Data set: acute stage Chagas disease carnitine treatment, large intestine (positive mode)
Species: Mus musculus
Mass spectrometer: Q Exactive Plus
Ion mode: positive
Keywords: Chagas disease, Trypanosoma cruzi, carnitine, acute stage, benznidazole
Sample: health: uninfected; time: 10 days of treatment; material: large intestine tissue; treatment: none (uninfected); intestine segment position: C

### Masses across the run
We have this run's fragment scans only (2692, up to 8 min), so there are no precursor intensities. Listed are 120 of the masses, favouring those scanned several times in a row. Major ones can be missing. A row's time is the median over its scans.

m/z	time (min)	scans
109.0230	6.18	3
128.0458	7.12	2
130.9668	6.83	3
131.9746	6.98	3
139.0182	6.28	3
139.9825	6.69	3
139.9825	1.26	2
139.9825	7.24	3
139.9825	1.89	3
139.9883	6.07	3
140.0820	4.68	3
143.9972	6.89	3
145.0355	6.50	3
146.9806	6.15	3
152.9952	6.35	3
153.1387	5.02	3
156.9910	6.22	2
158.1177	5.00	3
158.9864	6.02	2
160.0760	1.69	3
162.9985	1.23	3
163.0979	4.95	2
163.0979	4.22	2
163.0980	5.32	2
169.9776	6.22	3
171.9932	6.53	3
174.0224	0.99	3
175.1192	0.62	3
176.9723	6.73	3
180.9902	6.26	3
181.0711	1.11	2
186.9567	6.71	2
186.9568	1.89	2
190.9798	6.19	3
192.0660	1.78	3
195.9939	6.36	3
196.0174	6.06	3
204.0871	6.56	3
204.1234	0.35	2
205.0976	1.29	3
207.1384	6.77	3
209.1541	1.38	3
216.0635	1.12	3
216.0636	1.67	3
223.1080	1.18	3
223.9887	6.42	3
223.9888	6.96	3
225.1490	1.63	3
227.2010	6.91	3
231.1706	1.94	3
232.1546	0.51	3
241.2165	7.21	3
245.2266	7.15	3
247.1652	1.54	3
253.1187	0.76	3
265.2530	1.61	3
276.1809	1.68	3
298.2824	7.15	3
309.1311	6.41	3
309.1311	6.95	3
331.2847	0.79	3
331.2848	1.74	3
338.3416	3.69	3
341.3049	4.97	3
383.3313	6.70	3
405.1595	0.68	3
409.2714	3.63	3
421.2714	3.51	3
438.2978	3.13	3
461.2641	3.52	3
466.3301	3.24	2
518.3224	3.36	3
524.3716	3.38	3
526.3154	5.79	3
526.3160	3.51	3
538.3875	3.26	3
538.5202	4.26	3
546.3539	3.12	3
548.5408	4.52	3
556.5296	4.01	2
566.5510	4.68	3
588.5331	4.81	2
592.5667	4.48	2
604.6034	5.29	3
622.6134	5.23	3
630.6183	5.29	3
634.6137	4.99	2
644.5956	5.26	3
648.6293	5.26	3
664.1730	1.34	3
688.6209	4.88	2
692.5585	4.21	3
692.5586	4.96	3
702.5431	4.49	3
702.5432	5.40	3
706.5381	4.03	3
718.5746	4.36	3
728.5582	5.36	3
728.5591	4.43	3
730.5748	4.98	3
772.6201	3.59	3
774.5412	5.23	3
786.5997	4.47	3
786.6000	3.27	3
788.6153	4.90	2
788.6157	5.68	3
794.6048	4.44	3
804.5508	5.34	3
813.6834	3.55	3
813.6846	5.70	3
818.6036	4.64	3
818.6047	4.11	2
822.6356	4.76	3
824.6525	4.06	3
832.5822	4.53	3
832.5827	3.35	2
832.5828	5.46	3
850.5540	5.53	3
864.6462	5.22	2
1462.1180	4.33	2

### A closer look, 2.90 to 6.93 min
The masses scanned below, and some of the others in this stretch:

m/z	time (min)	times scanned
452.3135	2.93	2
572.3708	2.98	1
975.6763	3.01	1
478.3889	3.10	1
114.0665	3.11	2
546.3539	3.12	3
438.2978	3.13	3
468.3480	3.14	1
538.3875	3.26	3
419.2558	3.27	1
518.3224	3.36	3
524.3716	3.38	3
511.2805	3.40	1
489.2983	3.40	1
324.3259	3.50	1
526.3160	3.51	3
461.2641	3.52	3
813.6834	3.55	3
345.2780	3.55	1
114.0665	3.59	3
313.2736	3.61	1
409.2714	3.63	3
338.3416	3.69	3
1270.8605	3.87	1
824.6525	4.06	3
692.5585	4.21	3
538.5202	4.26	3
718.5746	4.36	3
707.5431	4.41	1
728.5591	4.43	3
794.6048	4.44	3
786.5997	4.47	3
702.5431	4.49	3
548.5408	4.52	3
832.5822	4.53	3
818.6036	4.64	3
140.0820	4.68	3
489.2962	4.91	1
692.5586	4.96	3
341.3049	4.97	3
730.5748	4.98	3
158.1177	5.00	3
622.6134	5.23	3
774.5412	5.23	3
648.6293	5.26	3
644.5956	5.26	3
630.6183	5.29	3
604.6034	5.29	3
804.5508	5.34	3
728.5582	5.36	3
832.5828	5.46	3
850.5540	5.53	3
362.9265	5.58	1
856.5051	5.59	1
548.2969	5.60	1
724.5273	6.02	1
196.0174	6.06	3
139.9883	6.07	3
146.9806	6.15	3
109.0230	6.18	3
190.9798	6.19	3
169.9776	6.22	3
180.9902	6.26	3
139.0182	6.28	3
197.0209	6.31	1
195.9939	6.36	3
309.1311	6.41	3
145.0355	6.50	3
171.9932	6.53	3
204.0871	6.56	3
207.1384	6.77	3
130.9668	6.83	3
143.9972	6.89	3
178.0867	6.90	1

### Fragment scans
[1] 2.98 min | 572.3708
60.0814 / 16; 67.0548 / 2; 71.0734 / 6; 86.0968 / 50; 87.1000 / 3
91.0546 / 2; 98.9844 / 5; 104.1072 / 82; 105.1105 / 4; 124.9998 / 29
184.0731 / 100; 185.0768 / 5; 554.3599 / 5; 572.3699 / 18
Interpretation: Best ion formula, uncertain: C28H56NNaO7P+. Likely class: Glycerophospholipids. Another ion of the same compound would help confirm this.
Fragment ions:
572.3699: C28H56NNaO7P+ (precursor)
554.3599: C28H54NNaO6P+ loss of H2O
104.1072: C5H14NO+
86.0968: C5H12N+
60.0814: C3H10N+

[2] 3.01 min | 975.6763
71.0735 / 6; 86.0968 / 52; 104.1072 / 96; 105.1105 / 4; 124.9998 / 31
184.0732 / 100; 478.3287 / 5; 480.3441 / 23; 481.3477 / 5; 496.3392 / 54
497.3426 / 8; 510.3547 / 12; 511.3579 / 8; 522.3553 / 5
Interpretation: Fragments with one fitting formula: 104.1072 C5H14NO+, 86.0968 C5H12N+. Commonly read as 104.1072 (choline), though other structures fit.

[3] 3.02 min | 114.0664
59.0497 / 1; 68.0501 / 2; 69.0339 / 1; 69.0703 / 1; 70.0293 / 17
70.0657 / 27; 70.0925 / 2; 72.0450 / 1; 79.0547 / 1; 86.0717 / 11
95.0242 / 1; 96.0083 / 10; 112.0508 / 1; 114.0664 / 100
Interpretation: Ion C4H8N3O+, likely [M+H]+ of C4H7N3O; structure open.

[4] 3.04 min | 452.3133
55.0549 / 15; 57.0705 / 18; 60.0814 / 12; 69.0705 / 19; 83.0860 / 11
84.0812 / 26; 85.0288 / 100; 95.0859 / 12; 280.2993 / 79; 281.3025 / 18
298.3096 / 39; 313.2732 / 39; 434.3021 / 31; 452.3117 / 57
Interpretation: Precursor loses H2O to 434.3021. Candidate ion formulas, none certain: C22H47NO6P+ 0.83; C24H42N3O5+ 0.12. Top candidate: [M+H]+ of C22H46NO6P. Assuming C22H47NO6P+: peaks explained: 434.3021 C22H45NO5P+, 313.2732 C19H37O3+, 280.2993 C19H38N+, 95.0859 C7H11+, 85.0288 C4H5O2+, 84.0812 C5H10N+, 83.0860 C6H11+, 69.0705 C5H9+, 60.0814 C3H10N+, 57.0705 C4H9+, 55.0549 C4H7+. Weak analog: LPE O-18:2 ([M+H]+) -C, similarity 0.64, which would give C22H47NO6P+.

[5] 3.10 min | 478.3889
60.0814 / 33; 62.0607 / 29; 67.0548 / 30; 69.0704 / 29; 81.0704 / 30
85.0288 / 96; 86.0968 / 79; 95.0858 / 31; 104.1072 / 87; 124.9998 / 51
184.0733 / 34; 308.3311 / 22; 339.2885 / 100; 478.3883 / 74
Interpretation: Candidate ion formulas, none certain: C29H52NO4+ 0.81. Assuming C29H52NO4+: fragment formulas: 339.2885 C21H39O3+, 308.3311 C21H42N+, 104.1072 C5H14NO+, 95.0858 C7H11+, 86.0968 C5H12N+, 85.0288 C4H5O2+, 81.0704 C6H9+, 69.0704 C5H9+, 67.0548 C5H7+, 62.0607 C2H8NO+, 60.0814 C3H10N+.

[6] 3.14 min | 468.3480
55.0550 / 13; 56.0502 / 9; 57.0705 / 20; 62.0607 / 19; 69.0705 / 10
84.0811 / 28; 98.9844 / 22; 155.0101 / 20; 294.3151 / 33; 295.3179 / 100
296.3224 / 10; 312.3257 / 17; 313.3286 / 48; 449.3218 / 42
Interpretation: The ion is C23H51NO6P+. Possibly formed in the source.

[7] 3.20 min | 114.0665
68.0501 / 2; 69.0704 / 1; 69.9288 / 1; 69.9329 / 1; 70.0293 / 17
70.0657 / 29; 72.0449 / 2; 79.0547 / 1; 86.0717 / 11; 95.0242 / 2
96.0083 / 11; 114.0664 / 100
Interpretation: Ion C4H8N3O+, likely [M+H]+ of C4H7N3O; structure open.

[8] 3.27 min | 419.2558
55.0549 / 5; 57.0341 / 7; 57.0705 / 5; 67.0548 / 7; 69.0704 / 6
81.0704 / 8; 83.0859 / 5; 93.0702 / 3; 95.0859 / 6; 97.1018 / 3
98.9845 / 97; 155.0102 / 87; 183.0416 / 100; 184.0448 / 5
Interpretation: Best ion formula, uncertain: C21H40O6P+. Another ion of the same compound would help confirm this.
Fragment ions:
183.0416: C5H12O5P+
155.0102: C3H8O5P+
98.9845: H4O4P+
95.0859: C7H11+
83.0859: C6H11+
81.0704: C6H9+
69.0704: C5H9+
67.0548: C5H7+
57.0705: C4H9+
57.0341: C3H5O+
55.0549: C4H7+

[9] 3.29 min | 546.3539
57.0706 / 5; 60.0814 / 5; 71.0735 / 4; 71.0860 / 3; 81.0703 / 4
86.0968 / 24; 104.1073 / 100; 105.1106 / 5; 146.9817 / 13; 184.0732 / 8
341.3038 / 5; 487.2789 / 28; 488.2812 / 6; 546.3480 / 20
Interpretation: Ion C26H54NNaO7P+, likely [M+Na]+ of C26H54NO7P; structure open.
Fragment ions:
546.3480: C26H54NNaO7P+ (precursor)
487.2789: C23H45NaO7P+ loss of C3H9N
146.9817: C2H5NaO4P+
104.1073: C5H14NO+
86.0968: C5H12N+
60.0814: C3H10N+
57.0706: C4H9+

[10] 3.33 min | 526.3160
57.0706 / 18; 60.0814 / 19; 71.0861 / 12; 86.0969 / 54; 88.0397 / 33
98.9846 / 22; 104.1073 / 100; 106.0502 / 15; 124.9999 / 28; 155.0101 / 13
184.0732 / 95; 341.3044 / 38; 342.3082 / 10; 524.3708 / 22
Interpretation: A weak lead: LPS 18:0, C24H48NO9P, [M+H]+.
Fragment ions:
341.3044: C21H41O3+
184.0732: C5H15NO4P+
155.0101: C3H8O5P+
124.9999: C2H6O4P+
106.0502: C3H8NO3+
104.1073: C5H14NO+
98.9846: H4O4P+
88.0397: C3H6NO2+
86.0969: C5H12N+
71.0861: C5H11+
60.0814: C3H10N+
57.0706: C4H9+

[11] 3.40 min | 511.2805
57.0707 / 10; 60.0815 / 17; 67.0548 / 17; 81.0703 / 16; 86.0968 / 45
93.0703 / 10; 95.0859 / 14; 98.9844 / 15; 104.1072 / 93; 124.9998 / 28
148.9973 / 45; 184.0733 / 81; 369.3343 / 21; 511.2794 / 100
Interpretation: Fragments with one fitting formula: 104.1072 C5H14NO+, 95.0859 C7H11+, 93.0703 C7H9+, 86.0968 C5H12N+, 81.0703 C6H9+, 67.0548 C5H7+, 60.0815 C3H10N+, 57.0707 C4H9+. Commonly read as 104.1072 (choline), though other structures fit.

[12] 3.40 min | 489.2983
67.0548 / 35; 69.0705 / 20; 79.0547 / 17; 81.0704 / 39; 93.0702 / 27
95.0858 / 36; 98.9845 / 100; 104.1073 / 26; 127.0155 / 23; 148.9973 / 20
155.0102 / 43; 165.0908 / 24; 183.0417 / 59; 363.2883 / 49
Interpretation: Ion C25H46O7P+, likely [M+H]+ of C25H45O7P; structure open. Likely class: Glycerophospholipids.
Possible structures for C25H45O7P [M+H]+ (probability):
CCC=CCC=CCC=CCCCCCCCCCC(=O)OCC(O)COP(=O)(O)OCC (in silico) (0.16)
none of these (0.84)
Fragment ions:
183.0417: C5H12O5P+
165.0908: C10H13O2+
155.0102: C3H8O5P+
127.0155: C2H8O4P+
98.9845: H4O4P+
95.0858: C7H11+
93.0702: C7H9+
81.0704: C6H9+
79.0547: C6H7+
69.0705: C5H9+
67.0548: C5H7+

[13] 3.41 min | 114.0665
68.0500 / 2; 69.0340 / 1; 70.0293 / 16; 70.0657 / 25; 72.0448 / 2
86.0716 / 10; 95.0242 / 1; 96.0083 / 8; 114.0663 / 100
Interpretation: Ion C4H8N3O+, likely [M+H]+ of C4H7N3O; structure open.

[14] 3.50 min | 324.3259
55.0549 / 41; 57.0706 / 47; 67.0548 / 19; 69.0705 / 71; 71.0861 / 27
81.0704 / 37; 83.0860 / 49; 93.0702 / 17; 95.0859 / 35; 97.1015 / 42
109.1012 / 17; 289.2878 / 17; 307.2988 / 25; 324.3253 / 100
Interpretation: Likely the lipid FA 21:1 amide (C21H41NO, [M+H]+).
Fragment ions:
324.3253: C21H42NO+ (precursor)
307.2988: C21H39O+ loss of NH3
109.1012: C8H13+
97.1015: C7H13+
95.0859: C7H11+
93.0702: C7H9+
83.0860: C6H11+
81.0704: C6H9+
71.0861: C5H11+
69.0705: C5H9+
67.0548: C5H7+
57.0706: C4H9+
55.0549: C4H7+

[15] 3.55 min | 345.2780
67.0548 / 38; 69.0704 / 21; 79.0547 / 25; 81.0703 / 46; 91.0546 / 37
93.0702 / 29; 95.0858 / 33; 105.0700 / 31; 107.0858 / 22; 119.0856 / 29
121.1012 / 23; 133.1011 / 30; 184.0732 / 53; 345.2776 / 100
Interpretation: Fragments with one fitting formula: 133.1011 C10H13+, 121.1012 C9H13+, 119.0856 C9H11+, 107.0858 C8H11+, 105.0700 C8H9+, 95.0858 C7H11+, 93.0702 C7H9+, 91.0546 C7H7+, 81.0703 C6H9+, 79.0547 C6H7+, 69.0704 C5H9+, 67.0548 C5H7+. Commonly read as 91.0546 (benzyl or tropylium), though other structures fit.

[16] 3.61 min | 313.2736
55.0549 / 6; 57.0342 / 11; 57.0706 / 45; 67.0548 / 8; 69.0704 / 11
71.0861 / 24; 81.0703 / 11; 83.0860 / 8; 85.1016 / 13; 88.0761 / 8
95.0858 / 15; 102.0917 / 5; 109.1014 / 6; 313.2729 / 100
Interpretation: A weak lead: MG 16:0, C19H38O4, [M+H-H2O]+.
Fragment ions:
313.2729: C19H37O3+ (precursor)
109.1014: C8H13+
95.0858: C7H11+
85.1016: C6H13+
83.0860: C6H11+
81.0703: C6H9+
71.0861: C5H11+
69.0704: C5H9+
67.0548: C5H7+
57.0706: C4H9+
57.0342: C3H5O+
55.0549: C4H7+

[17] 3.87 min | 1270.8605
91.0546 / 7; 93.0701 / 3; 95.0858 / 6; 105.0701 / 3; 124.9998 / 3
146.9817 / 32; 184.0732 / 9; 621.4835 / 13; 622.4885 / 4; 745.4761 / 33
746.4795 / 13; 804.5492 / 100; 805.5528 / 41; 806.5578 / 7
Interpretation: Fragments with one fitting formula: 95.0858 C7H11+, 91.0546 C7H7+.

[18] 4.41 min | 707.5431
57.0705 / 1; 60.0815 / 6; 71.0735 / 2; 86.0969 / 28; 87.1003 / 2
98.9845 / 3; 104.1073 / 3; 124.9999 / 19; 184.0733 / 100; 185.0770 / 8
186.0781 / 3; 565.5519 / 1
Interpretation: Likely the lipid PC 30:0 (C38H76NO8P, [M+H]+). What was isolated is the M+1 isotope of that ion.

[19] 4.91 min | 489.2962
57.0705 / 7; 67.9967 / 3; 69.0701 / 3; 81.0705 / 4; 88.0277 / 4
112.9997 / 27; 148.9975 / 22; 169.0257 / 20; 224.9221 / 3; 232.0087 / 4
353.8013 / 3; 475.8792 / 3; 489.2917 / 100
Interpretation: Candidate ion formulas, none certain: C23H47NaO7P+ 0.53. Top candidate: [M+Na]+ of C23H47O7P. Assuming C23H47NaO7P+: assigned product ions: 148.9975 C2H7NaO4P+, 81.0705 C6H9+, 69.0701 C5H9+, 57.0705 C4H9+.

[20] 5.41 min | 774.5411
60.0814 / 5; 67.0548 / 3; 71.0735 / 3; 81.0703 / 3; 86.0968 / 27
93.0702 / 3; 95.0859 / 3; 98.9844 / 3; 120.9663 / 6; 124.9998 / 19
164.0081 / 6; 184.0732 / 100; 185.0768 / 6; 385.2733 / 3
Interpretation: Best ion formula, uncertain: C45H77NO7P+. This scan alone may not settle the call.
Fragment ions:
184.0732: C5H15NO4P+
124.9998: C2H6O4P+
86.0968: C5H12N+
60.0814: C3H10N+

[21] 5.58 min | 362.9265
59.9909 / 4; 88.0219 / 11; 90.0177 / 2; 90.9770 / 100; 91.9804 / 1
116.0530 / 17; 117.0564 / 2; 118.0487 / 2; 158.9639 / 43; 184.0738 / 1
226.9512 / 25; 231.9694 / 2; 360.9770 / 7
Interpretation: Likely salt cluster ion.

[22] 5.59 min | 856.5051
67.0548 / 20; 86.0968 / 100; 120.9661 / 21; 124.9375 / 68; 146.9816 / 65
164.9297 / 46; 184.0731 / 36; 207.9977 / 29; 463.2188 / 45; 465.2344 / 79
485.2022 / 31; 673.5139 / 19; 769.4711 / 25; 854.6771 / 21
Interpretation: Fragments with one fitting formula: 86.0968 C5H12N+, 67.0548 C5H7+.

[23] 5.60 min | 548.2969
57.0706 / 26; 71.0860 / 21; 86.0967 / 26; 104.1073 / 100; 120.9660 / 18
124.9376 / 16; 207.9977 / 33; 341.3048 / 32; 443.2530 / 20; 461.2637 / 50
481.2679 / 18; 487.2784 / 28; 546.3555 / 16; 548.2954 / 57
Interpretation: Likely the lipid LPS 18:0 (C24H48NO9P, [M+Na]+).
Fragment ions:
548.2954: C24H48NNaO9P+ (precursor)
487.2784: C23H45NaO7P+ loss of CH3NO2
461.2637: C21H43NaO7P+ loss of C3H5NO2
443.2530: C21H41NaO6P+
341.3048: C21H41O3+
207.9977: C3H8NNaO6P+
104.1073: C5H14NO+
86.0967: C5H12N+
71.0860: C5H11+
57.0706: C4H9+

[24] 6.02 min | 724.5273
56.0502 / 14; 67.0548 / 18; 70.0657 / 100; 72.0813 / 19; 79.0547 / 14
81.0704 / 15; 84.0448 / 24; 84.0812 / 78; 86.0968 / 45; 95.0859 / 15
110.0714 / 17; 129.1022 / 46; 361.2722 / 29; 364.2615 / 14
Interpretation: Best ion formula, uncertain: C41H75NO7P+. Likely class: Glycerophospholipids.
Fragment ions:
364.2615: C18H39NO4P+
95.0859: C7H11+
86.0968: C5H12N+
84.0812: C5H10N+
84.0448: C4H6NO+
81.0704: C6H9+
79.0547: C6H7+
72.0813: C4H10N+
70.0657: C4H8N+
67.0548: C5H7+
56.0502: C3H6N+

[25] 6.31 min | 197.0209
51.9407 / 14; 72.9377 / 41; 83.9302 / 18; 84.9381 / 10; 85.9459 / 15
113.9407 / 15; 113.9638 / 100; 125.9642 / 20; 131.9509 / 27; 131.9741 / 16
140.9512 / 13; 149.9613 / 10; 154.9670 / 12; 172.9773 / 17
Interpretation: Likely inorganic or metal-containing ion.

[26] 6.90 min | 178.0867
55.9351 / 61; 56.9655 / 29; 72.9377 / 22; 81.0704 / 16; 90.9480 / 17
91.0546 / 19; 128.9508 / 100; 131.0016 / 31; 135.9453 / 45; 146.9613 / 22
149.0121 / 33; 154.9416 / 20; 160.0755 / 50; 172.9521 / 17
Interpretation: Best ion formula, uncertain: C10H12NO2+. The call may need more than this one scan. Some main peaks are unassigned, so the spectrum may be mixed.

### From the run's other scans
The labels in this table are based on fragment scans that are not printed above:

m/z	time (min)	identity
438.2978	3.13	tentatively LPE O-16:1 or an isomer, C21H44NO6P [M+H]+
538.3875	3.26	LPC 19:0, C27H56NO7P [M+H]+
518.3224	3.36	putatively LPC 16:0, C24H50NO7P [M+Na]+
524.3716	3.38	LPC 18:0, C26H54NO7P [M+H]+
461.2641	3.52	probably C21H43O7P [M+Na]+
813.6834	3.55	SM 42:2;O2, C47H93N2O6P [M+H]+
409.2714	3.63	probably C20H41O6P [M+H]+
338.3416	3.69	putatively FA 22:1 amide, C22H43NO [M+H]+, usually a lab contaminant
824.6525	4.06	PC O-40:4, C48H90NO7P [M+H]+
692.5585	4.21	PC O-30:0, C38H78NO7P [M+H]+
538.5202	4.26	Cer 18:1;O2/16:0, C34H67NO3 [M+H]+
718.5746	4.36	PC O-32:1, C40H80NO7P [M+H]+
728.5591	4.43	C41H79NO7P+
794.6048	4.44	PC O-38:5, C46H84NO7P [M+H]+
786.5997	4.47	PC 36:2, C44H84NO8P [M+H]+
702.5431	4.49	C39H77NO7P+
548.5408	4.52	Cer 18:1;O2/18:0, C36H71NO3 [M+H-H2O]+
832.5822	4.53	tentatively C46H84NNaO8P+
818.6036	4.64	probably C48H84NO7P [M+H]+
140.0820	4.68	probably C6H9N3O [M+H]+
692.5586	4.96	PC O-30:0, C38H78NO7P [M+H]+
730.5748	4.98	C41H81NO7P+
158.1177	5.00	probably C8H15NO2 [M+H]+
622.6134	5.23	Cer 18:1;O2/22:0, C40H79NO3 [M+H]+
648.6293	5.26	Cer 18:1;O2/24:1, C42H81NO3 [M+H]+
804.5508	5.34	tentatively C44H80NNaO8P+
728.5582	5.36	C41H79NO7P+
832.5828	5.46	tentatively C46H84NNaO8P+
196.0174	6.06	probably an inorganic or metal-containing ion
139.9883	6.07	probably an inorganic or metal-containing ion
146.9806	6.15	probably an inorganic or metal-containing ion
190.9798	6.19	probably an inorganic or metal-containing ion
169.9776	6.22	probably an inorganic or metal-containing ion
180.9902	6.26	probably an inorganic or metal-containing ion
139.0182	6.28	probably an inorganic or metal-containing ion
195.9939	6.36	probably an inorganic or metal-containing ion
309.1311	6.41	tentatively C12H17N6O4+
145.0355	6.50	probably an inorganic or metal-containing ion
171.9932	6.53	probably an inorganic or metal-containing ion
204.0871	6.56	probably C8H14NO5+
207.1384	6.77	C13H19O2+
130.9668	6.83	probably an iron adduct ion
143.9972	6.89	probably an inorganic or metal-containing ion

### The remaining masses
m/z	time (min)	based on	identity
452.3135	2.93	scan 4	no label
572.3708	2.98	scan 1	tentatively C28H56NNaO7P+
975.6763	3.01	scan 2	no label
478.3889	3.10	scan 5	no label
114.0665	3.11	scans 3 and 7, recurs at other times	probably C4H7N3O [M+H]+ (perhaps background, or a peak's tail)
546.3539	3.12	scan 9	probably C26H54NO7P [M+Na]+
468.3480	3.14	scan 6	probably C23H51NO6P+
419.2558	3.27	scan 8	tentatively C21H40O6P+
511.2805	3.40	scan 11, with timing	probably [M+Na]+ of the molecule that gives 489.2983 (C25H45O7P)
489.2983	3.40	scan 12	probably C25H45O7P [M+H]+
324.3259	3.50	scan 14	likely FA 21:1 amide, C21H41NO [M+H]+
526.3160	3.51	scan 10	tentatively LPS 18:0, C24H48NO9P [M+H]+
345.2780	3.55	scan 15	no label
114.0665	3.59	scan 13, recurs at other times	probably C4H7N3O [M+H]+ (perhaps background, or a peak's tail)
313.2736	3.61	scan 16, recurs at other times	tentatively MG 16:0, C19H38O4 [M+H-H2O]+ (perhaps background, or a peak's tail)
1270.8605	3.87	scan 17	no label
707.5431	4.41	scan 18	perhaps an isotope peak of C38H77NO8P+
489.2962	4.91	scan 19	no label
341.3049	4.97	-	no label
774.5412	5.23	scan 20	tentatively C45H77NO7P+
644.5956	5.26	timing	probably [M+Na]+ of the molecule that gives 622.6134 (Cer 18:1;O2/22:0)
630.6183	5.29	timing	probably [M+H-H2O]+ of the molecule that gives 648.6293 (Cer 18:1;O2/24:1)
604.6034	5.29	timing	probably [M+H-H2O]+ of the molecule that gives 622.6134 (Cer 18:1;O2/22:0)
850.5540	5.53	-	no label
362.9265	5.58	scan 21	probably a salt cluster ion
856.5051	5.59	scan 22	no label
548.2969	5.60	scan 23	likely LPS 18:0, C24H48NO9P [M+Na]+
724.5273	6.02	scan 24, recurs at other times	tentatively C41H75NO7P+ (perhaps background, or a peak's tail)
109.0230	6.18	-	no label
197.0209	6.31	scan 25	probably an inorganic or metal-containing ion
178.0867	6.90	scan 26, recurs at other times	tentatively C10H12NO2+ (the spectrum may be mixed) (perhaps background, or a peak's tail)

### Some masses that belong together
- At 3.40 min, 2 masses probably come from one molecule, C25H45O7P: 489.2983 [M+H]+ and 511.2805 [M+Na]+.
- At 5.23 min, 3 masses probably come from one molecule, Cer 18:1;O2/22:0 (C40H79NO3): 622.6134 [M+H]+, 644.5956 [M+Na]+ and 604.6034 [M+H-H2O]+.
- At 5.26 min, 2 masses probably come from one molecule, Cer 18:1;O2/24:1 (C42H81NO3): 648.6293 [M+H]+ and 630.6183 [M+H-H2O]+.